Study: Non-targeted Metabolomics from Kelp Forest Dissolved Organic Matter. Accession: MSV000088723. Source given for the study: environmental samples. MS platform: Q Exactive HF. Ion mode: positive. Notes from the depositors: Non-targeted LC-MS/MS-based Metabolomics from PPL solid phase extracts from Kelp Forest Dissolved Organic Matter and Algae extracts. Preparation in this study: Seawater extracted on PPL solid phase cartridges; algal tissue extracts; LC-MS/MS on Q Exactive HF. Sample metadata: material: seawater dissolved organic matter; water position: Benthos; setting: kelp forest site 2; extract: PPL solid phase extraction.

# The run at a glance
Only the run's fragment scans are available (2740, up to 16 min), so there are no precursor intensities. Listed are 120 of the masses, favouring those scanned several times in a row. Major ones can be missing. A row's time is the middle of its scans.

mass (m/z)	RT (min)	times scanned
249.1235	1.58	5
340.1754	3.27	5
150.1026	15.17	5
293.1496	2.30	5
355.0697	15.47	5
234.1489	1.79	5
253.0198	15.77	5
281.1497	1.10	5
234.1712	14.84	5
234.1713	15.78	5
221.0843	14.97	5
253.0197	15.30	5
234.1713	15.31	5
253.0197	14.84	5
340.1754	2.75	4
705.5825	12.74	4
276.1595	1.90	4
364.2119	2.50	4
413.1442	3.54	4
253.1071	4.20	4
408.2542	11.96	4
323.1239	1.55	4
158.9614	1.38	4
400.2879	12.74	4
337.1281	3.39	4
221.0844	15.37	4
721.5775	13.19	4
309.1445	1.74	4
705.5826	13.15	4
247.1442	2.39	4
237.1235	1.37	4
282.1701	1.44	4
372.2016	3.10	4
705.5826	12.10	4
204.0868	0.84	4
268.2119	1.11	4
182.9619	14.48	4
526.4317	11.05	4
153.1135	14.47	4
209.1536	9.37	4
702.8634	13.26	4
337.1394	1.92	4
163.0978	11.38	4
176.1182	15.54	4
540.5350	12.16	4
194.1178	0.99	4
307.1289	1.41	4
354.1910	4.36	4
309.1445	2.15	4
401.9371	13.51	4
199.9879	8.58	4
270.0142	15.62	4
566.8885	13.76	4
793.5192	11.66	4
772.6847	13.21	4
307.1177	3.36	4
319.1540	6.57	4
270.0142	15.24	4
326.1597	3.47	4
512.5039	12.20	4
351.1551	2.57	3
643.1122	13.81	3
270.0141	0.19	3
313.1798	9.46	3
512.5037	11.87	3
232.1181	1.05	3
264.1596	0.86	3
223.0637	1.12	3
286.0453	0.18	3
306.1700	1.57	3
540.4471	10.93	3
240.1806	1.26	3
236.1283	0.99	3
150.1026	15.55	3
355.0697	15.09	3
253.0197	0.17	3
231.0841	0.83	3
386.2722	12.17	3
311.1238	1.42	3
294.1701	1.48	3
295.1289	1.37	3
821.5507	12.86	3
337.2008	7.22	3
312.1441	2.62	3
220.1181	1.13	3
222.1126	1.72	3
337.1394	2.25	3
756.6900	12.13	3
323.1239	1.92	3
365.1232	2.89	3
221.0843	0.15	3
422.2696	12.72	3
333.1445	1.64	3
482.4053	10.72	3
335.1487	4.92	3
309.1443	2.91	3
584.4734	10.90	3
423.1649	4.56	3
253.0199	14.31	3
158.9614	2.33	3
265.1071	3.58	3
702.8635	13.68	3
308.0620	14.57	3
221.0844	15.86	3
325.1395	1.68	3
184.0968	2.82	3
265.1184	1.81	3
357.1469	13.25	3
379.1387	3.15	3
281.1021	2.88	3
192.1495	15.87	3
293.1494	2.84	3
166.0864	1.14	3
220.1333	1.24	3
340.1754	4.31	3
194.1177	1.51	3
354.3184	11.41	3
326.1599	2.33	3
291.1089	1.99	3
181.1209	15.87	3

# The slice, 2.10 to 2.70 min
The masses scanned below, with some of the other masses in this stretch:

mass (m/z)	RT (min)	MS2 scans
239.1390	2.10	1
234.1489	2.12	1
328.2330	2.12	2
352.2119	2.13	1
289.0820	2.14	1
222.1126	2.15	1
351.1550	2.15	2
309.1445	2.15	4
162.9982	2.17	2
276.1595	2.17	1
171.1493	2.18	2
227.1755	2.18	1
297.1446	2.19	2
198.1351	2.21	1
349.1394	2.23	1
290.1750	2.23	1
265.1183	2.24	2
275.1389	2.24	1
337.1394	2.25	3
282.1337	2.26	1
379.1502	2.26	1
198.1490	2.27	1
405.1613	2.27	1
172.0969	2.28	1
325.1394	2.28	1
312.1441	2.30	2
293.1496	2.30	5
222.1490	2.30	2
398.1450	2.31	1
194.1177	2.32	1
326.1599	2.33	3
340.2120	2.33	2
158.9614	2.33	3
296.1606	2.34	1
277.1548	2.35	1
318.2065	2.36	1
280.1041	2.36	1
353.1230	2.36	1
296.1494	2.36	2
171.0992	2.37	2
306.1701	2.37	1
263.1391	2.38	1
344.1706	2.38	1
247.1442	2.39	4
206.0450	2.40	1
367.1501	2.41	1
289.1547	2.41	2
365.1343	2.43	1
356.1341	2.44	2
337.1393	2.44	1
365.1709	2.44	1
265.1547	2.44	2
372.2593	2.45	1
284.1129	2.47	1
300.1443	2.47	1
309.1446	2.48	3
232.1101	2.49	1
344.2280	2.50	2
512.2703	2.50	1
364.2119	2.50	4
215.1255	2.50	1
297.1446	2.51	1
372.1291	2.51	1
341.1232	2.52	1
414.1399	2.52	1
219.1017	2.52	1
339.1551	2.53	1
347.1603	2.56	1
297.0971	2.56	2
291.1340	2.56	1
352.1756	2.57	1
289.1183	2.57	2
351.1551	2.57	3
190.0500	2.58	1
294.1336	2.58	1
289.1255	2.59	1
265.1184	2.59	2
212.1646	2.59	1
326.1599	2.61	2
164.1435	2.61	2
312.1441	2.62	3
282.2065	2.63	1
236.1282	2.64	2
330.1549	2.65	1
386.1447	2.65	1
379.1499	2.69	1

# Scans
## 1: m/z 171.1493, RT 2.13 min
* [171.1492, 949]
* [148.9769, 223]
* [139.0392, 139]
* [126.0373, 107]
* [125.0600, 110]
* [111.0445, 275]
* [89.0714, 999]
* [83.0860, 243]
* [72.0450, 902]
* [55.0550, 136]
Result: C9H19N2O+; most likely C9H18N2O as [M+H]+. No structure assigned. A better scan would help confirm this.
Peak formulas, by exact mass:
- 55.0550 = C4H7+ (loss of C5H12N2O)
- 72.0450 = C3H6NO+ (loss of C6H13N)
- 83.0860 = C6H11+ (loss of C3H8N2O)
- 89.0714 = C3H9N2O+ (loss of C6H10)
- 171.1492 = C9H19N2O+ (precursor)

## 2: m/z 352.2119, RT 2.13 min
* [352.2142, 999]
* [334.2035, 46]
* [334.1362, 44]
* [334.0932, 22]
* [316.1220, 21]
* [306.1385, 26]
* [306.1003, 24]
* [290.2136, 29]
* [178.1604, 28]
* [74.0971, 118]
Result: The ion is C19H30NO5+.

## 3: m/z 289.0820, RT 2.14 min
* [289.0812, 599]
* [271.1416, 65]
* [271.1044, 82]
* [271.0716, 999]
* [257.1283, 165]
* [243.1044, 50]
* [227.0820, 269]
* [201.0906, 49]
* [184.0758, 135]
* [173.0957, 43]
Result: Best ion formula, uncertain: C14H13N2O5+.
Peak formulas, by exact mass:
- 173.0957 = C12H13O+ (loss of C2N2O4)
- 184.0758 = C12H10NO+ (loss of C2H3NO4)
- 201.0906 = C13H13O2+ (loss of CN2O3)
- 227.0820 = C13H11N2O2+ (loss of CH2O3)
- 271.0716 = C14H11N2O4+ (loss of H2O)
- 289.0812 = C14H13N2O5+ (precursor)

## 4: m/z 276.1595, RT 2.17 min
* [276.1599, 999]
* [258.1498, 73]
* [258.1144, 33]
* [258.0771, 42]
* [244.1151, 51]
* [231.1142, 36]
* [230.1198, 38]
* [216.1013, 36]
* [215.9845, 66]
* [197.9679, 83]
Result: Best ion formula, uncertain: C16H22NO3+.

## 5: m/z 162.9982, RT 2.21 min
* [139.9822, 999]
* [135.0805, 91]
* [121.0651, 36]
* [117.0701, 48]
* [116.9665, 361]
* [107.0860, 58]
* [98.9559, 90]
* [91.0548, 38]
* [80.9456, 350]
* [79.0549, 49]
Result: Reads as inorganic or metal-containing ion.

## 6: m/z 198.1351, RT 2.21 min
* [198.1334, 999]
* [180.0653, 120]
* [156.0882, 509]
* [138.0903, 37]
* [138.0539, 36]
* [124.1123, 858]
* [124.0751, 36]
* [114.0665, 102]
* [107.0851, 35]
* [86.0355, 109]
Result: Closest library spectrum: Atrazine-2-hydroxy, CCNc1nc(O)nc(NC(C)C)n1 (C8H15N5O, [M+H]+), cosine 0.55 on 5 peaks; too weak to name it. Formula candidates: C8H16N5O+ 0.50. If right, neutral C8H15N5O, [M+H]+. If C8H16N5O+: fragments: 156.0882 C5H10N5O+, 114.0665 C4H8N3O+. Mass differences fit C3H6 to 156.0882.

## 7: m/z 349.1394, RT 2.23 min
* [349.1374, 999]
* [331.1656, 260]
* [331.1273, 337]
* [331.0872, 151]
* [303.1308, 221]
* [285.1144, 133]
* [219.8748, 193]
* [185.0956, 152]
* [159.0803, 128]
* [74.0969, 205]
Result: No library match. No formula scored well. Fragments with one fitting formula: 74.0969 C4H12N+.

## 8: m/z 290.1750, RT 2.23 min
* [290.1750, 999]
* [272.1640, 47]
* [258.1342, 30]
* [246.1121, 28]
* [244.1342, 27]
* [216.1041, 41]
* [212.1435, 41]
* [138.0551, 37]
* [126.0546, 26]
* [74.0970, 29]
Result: The ion is C17H24NO3+.

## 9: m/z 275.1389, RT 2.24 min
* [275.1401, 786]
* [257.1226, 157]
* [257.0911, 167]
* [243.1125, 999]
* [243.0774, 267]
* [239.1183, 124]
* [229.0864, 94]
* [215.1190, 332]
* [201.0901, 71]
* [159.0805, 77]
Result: The ion is C15H19N2O3+. A better scan would help confirm this.
Peak formulas, by exact mass:
- 159.0805 = C11H11O+ (loss of C4H8N2O2)
- 215.1190 = C13H15N2O+ (loss of C2H4O2)
- 229.0864 = C14H13O3+ (loss of CH6N2)
- 239.1183 = C15H15N2O+ (loss of 2 H2O)
- 243.1125 = C14H15N2O2+ (loss of CH4O)
- 275.1401 = C15H19N2O3+ (precursor)

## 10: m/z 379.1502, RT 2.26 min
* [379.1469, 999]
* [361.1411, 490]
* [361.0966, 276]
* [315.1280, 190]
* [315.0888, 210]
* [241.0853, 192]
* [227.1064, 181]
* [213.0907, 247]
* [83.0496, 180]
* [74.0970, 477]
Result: Best ion formula, uncertain: C18H23N2O7+. A better scan would help confirm this.
Peak formulas, by exact mass:
- 74.0970 = C4H12N+
- 83.0496 = C5H7O+
- 213.0907 = C14H13O2+ (loss of C4H10N2O5)
- 227.1064 = C15H15O2+ (loss of C3H8N2O5)
- 361.1411 = C18H21N2O6+ (loss of H2O)
- 379.1469 = C18H23N2O7+ (precursor)

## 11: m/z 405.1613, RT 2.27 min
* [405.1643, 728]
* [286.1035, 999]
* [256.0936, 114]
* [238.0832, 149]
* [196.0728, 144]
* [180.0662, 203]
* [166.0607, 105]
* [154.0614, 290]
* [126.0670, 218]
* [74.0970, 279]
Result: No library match. Formula candidates: C15H25N4O9+ 0.23. Fragments with one fitting formula: 154.0614 C6H8N3O2+, 74.0970 C4H12N+.

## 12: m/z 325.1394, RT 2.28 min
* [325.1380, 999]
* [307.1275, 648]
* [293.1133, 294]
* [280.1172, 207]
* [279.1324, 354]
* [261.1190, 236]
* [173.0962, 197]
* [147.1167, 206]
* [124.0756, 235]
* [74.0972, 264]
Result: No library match. No formula scored well. Mass differences fit CH4O to 293.1133. Fragments with one fitting formula: 173.0962 C12H13O+, 147.1167 C11H15+, 124.0756 C7H10NO+.

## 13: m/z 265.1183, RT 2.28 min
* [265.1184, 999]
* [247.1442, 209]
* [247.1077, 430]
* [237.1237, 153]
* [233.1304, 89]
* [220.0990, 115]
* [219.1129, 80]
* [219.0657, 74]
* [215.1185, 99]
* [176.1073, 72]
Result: C13H17N2O4+; most likely C13H16N2O4 as [M+H]+. No structure assigned.
Peak formulas, by exact mass:
- 176.1073 = C11H14NO+ (loss of C2H3NO3)
- 219.0657 = C12H11O4+ (loss of CH6N2)
- 219.1129 = C12H15N2O2+ (loss of CH2O2)
- 237.1237 = C12H17N2O3+ (loss of CO)
- 247.1077 = C13H15N2O3+ (loss of H2O)
- 265.1184 = C13H17N2O4+ (precursor)
Possible structures for C13H16N2O4 [M+H]+ (probability):
- COc1ccc(C2=NNC(=O)CC2CO)cc1OC 19%
- other 81%

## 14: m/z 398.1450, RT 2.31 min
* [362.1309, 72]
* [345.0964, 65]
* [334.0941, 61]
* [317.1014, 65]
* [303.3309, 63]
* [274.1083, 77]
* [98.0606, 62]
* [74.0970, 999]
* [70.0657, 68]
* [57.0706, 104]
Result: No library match. No formula scored well. Fragments with one fitting formula: 98.0606 C5H8NO+, 74.0970 C4H12N+, 70.0657 C4H8N+.

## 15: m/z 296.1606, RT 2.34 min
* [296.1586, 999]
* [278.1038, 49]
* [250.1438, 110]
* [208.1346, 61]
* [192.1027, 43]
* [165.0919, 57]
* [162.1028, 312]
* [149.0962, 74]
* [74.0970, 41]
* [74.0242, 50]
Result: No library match. Formula candidates: C14H22N3O4+ 0.53. If right, neutral C14H21N3O4, [M+H]+. If C14H22N3O4+: fragments: 208.1346 C12H18NO2+, 192.1027 C11H14NO2+, 165.0919 C10H13O2+, 162.1028 C9H12N3+, 149.0962 C10H13O+, 74.0970 C4H12N+, 74.0242 C2H4NO2+.

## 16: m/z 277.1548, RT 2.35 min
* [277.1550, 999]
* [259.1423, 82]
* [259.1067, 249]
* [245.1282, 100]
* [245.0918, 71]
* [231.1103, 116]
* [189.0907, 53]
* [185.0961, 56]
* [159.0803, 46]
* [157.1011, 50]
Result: C15H21N2O3+; most likely C15H20N2O3 as [M+H]+. No structure assigned. A better scan would help confirm this.
Peak formulas, by exact mass:
- 157.1011 = C12H13+ (loss of C3H8N2O3)
- 159.0803 = C11H11O+ (loss of C4H10N2O2)
- 185.0961 = C13H13O+ (loss of C2H8N2O2)
- 189.0907 = C12H13O2+ (loss of C3H8N2O)
- 245.1282 = C14H17N2O2+ (loss of CH4O)
- 277.1550 = C15H21N2O3+ (precursor)

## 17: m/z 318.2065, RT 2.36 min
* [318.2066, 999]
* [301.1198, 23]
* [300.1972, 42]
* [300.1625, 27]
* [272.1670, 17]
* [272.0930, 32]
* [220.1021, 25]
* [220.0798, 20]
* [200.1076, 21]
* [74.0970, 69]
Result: Best ion formula, uncertain: C19H28NO3+.

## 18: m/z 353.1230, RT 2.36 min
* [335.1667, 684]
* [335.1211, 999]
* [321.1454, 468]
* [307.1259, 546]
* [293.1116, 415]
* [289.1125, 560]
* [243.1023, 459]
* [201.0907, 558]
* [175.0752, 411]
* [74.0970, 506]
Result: Best ion formula, uncertain: C17H21O8+.

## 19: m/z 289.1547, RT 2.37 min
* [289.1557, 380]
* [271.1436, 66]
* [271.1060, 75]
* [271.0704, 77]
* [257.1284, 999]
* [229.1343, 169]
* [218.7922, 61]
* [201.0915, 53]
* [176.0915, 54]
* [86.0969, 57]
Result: [M+H]+ of C16H20N2O3; best candidate, uncertain: COC(=O)c1ccc(C)cc1C1=NC(C)(C(C)C)C(=O)N1.
Peak formulas, by exact mass:
- 86.0969 = C5H12N+
- 201.0915 = C13H13O2+ (loss of C3H8N2O)
- 229.1343 = C14H17N2O+ (loss of C2H4O2)
- 257.1284 = C15H17N2O2+ (loss of CH4O)
- 289.1557 = C16H21N2O3+ (precursor)
Possible structures for C16H20N2O3 [M+H]+ (probability):
- COC(=O)c1ccc(C)cc1C1=NC(C)(C(C)C)C(=O)N1 57%
- Imazamethabenz methyl (meta), COC(=O)c1cc(C)ccc1C1=NC(C)(C(C)C)C(=O)N1 16%
- Rollipyrrole, C=CC1=C(C)C(=O)NC1(C=C1NC(=O)C(CC)=C1C)OC 6%
- CCC1=C(C)C(=O)NC1=Cc1[nH]c(C)c(C(=O)OC)c1C 4%
- other 17%

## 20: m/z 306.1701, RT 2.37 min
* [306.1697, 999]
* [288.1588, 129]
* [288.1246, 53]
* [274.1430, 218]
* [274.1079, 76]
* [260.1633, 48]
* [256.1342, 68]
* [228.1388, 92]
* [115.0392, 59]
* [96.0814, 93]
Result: The ion is C17H24NO4+. A better scan would help confirm this.

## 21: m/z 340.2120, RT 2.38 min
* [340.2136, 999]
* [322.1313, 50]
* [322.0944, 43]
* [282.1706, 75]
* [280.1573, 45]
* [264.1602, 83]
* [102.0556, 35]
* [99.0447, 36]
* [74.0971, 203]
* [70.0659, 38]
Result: Best ion formula, uncertain: C18H30NO5+.
Peak formulas, by exact mass:
- 70.0659 = C4H8N+
- 74.0971 = C4H12N+
- 99.0447 = C5H7O2+
- 102.0556 = C4H8NO2+
- 264.1602 = C15H22NO3+ (loss of C3H8O2)
- 282.1706 = C15H24NO4+ (loss of C3H6O)
- 340.2136 = C18H30NO5+ (precursor)

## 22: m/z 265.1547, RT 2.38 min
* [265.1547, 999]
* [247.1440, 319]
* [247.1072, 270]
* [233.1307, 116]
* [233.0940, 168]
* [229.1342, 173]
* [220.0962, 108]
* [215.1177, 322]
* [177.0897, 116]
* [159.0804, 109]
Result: Best ion formula, uncertain: C14H21N2O3+.
Peak formulas, by exact mass:
- 159.0804 = C11H11O+ (loss of C3H10N2O2)
- 215.1177 = C13H15N2O+
- 229.1342 = C14H17N2O+ (loss of 2 H2O)
- 247.1440 = C14H19N2O2+ (loss of H2O)
- 265.1547 = C14H21N2O3+ (precursor)

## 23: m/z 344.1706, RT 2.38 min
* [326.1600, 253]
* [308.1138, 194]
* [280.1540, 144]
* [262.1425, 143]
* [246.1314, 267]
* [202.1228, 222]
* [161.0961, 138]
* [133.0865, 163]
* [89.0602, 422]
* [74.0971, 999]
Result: Best ion formula, uncertain: C16H26NO7+.
Peak formulas, by exact mass:
- 74.0971 = C4H12N+
- 89.0602 = C4H9O2+
- 133.0865 = C6H13O3+
- 161.0961 = C11H13O+ (loss of C5H13NO6)
- 202.1228 = C13H16NO+
- 326.1600 = C16H24NO6+ (loss of H2O)

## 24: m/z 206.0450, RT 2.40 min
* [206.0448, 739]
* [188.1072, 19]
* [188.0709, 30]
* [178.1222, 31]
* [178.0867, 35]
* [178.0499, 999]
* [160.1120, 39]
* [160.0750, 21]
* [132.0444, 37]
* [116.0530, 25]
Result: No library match. Formula candidates: C10H8NO4+ 0.92. If right, neutral C10H7NO4, [M+H]+. Mass differences fit CO to 178.0499.

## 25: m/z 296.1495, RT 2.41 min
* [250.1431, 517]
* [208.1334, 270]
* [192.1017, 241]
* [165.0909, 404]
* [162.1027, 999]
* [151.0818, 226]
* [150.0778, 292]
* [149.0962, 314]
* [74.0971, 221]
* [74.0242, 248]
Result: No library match. No formula scored well. Fragments with one fitting formula: 162.1027 C9H12N3+, 150.0778 C6H8N5+, 149.0962 C10H13O+, 74.0971 C4H12N+, 74.0242 C2H4NO2+.

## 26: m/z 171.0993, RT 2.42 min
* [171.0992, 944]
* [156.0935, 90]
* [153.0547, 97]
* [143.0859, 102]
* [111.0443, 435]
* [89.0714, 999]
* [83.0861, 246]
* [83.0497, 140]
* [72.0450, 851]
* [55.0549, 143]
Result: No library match. No formula scored well. Fragments with one fitting formula: 111.0443 C6H7O2+.

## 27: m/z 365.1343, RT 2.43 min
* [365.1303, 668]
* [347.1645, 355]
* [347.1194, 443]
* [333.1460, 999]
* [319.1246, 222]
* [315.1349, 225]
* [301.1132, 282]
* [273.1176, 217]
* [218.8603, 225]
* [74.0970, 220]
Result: Best ion formula, uncertain: C17H21N2O7+. Another ion of the same compound would help confirm this.

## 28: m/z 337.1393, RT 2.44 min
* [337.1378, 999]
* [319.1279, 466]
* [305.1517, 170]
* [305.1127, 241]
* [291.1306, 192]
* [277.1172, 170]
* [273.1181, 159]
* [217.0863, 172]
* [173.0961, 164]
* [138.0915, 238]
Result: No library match. No formula scored well. Mass differences fit CH4O to 305.1127. Fragments with one fitting formula: 173.0961 C12H13O+, 138.0915 C8H12NO+.

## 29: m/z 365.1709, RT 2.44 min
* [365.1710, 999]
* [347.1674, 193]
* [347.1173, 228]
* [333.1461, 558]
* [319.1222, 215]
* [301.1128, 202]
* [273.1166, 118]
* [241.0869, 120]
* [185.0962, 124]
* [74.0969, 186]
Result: Best ion formula, uncertain: C18H25N2O6+. A better scan would help confirm this.
Peak formulas, by exact mass:
- 74.0969 = C4H12N+
- 185.0962 = C13H13O+ (loss of C5H12N2O5)
- 241.0869 = C15H13O3+
- 333.1461 = C17H21N2O5+ (loss of CH4O)
- 365.1710 = C18H25N2O6+ (precursor)

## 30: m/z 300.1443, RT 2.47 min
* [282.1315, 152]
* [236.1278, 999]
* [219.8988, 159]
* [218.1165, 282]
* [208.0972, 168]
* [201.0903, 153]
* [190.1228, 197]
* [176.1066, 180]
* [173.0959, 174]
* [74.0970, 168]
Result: C14H22NO6+; most likely C14H21NO6 as [M+H]+. No structure assigned.
Peak formulas, by exact mass:
- 74.0970 = C4H12N+
- 173.0959 = C12H13O+
- 176.1066 = C11H14NO+ (loss of C3H8O5)
- 190.1228 = C12H16NO+ (loss of C2H6O5)
- 208.0972 = C11H14NO3+ (loss of C3H8O3)
- 236.1278 = C13H18NO3+ (loss of CH2O2 + H2O)

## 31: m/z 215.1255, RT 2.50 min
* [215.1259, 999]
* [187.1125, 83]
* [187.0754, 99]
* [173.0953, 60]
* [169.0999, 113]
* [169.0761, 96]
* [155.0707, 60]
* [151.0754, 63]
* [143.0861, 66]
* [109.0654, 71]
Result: Best ion formula, uncertain: C9H20NaO4+. Another ion of the same compound would help confirm this.

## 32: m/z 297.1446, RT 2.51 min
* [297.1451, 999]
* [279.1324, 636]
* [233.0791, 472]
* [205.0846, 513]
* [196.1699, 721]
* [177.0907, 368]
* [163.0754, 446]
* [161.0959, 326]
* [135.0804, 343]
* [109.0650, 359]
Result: Best ion formula, uncertain: C14H21N2O5+. Another ion of the same compound would help confirm this.
Peak formulas, by exact mass:
- 109.0650 = C7H9O+ (loss of C7H12N2O4)
- 135.0804 = C9H11O+ (loss of C5H10N2O4)
- 161.0959 = C11H13O+ (loss of C3H8N2O4)
- 163.0754 = C10H11O2+ (loss of C4H10N2O3)
- 177.0907 = C11H13O2+ (loss of C3H8N2O3)
- 297.1451 = C14H21N2O5+ (precursor)

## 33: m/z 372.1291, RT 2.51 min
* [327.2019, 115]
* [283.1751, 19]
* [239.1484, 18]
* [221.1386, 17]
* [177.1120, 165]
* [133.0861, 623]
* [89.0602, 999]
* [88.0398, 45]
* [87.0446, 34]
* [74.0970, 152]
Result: Best ion formula, uncertain: C16H22NO9+. The call may need more than this one scan.
Peak formulas, by exact mass:
- 89.0602 = C4H9O2+
- 133.0861 = C6H13O3+
- 177.1120 = C8H17O4+ (loss of C8H5NO5)

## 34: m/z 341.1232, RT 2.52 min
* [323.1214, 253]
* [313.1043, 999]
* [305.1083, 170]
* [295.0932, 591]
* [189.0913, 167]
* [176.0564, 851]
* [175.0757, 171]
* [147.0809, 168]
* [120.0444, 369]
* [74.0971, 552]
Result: Best ion formula, uncertain: C16H21O8+. A better scan would help confirm this. Some main peaks are unassigned, so the spectrum may be mixed.

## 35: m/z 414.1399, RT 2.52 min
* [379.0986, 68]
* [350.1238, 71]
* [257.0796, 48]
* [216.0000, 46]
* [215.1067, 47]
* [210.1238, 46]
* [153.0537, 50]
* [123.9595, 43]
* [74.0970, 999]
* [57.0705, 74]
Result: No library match. No formula scored well. Fragments with one fitting formula: 74.0970 C4H12N+, 57.0705 C4H9+.

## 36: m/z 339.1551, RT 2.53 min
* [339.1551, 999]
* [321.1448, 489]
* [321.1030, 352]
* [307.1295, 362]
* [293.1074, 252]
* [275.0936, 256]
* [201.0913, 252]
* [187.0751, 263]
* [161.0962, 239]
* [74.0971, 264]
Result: Best ion formula, uncertain: C16H23N2O6+.
Peak formulas, by exact mass:
- 74.0971 = C4H12N+
- 161.0962 = C11H13O+ (loss of C5H10N2O5)
- 187.0751 = C12H11O2+ (loss of C4H12N2O4)
- 201.0913 = C13H13O2+ (loss of C3H10N2O4)
- 307.1295 = C15H19N2O5+ (loss of CH4O)
- 321.1448 = C16H21N2O5+ (loss of H2O)
- 339.1551 = C16H23N2O6+ (precursor)

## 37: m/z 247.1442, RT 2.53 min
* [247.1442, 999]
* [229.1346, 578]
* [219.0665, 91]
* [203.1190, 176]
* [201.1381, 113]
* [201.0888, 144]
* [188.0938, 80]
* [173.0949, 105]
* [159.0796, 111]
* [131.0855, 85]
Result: Best ion formula, uncertain: C14H19N2O2+.
Peak formulas, by exact mass:
- 131.0855 = C10H11+ (loss of C4H8N2O2)
- 203.1190 = C12H15N2O+ (loss of C2H4O)
- 229.1346 = C14H17N2O+ (loss of H2O)
- 247.1442 = C14H19N2O2+ (precursor)

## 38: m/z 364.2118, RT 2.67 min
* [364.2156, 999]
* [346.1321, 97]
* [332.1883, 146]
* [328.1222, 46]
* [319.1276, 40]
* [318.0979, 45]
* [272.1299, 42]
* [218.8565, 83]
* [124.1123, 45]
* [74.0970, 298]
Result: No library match. No formula scored well. Fragments with one fitting formula: 124.1123 C8H14N+, 74.0970 C4H12N+.

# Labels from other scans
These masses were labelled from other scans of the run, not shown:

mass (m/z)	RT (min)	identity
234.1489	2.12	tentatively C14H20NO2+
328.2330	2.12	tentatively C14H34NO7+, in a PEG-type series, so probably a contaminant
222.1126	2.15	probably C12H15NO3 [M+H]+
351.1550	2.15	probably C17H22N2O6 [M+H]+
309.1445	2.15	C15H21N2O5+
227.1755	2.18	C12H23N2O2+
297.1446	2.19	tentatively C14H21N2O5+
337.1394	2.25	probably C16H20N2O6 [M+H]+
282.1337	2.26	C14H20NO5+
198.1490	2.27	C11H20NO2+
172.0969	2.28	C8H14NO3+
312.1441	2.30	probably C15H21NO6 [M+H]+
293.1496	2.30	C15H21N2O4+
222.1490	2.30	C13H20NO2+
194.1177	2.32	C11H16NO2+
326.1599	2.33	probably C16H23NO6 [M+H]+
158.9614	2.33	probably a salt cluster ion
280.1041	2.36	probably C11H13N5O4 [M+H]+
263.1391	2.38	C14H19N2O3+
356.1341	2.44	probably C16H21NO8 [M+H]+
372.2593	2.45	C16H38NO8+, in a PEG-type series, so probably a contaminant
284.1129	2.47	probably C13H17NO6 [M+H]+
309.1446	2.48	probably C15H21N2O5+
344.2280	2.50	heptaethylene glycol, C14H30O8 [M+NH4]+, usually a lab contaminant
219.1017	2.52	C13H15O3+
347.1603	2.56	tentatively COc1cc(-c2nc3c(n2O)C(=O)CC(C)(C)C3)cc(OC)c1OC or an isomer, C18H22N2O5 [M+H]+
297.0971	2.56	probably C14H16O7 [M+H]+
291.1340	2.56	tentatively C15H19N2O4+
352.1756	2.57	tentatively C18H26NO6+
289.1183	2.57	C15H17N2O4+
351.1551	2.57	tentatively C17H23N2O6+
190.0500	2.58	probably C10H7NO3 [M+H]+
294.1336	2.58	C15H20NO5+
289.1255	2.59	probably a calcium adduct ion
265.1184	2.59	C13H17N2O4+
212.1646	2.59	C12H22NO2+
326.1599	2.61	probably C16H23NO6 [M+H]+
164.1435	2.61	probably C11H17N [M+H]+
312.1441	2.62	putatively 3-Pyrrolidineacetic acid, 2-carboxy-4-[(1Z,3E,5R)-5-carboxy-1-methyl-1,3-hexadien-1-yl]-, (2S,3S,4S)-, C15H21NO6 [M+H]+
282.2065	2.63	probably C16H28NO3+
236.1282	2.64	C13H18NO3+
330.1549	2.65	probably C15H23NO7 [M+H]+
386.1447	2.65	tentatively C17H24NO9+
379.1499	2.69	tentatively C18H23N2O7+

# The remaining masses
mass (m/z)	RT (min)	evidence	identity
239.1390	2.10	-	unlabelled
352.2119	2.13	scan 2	probably C19H30NO5+
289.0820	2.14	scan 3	tentatively C14H13N2O5+
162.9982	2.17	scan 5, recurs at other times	probably an inorganic or metal-containing ion (perhaps background, or a peak's tail)
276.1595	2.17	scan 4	tentatively C16H22NO3+
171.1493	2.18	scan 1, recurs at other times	probably C9H18N2O [M+H]+ (perhaps background, or a peak's tail)
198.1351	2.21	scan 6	unlabelled
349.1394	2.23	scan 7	unlabelled
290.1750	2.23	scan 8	probably C17H24NO3+
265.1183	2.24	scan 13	probably C13H16N2O4 [M+H]+
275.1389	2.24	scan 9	probably C15H19N2O3+
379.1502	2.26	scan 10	tentatively C18H23N2O7+
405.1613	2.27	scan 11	unlabelled
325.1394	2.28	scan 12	unlabelled
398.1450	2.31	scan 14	unlabelled
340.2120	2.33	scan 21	tentatively C18H30NO5+
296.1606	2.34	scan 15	unlabelled
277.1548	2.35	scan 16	probably C15H20N2O3 [M+H]+
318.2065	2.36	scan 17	tentatively C19H28NO3+
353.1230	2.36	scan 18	tentatively C17H21O8+
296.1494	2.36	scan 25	unlabelled
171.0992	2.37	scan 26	unlabelled
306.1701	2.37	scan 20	probably C17H24NO4+
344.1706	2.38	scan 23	tentatively C16H26NO7+
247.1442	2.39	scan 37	tentatively C14H19N2O2+
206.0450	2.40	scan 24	unlabelled
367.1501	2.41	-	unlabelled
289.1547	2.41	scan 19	tentatively COC(=O)c1ccc(C)cc1C1=NC(C)(C(C)C)C(=O)N1, C16H20N2O3 [M+H]+
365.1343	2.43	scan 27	tentatively C17H21N2O7+
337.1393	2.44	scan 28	unlabelled
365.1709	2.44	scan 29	tentatively C18H25N2O6+
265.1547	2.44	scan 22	tentatively C14H21N2O3+
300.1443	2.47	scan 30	probably C14H21NO6 [M+H]+
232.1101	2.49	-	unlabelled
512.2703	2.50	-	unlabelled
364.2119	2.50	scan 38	unlabelled
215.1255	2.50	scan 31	tentatively C9H20NaO4+
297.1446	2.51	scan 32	tentatively C14H21N2O5+
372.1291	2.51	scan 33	tentatively C16H22NO9+
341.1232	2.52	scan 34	tentatively C16H21O8+ (the spectrum may be mixed)
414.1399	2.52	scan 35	unlabelled
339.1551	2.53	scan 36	tentatively C16H23N2O6+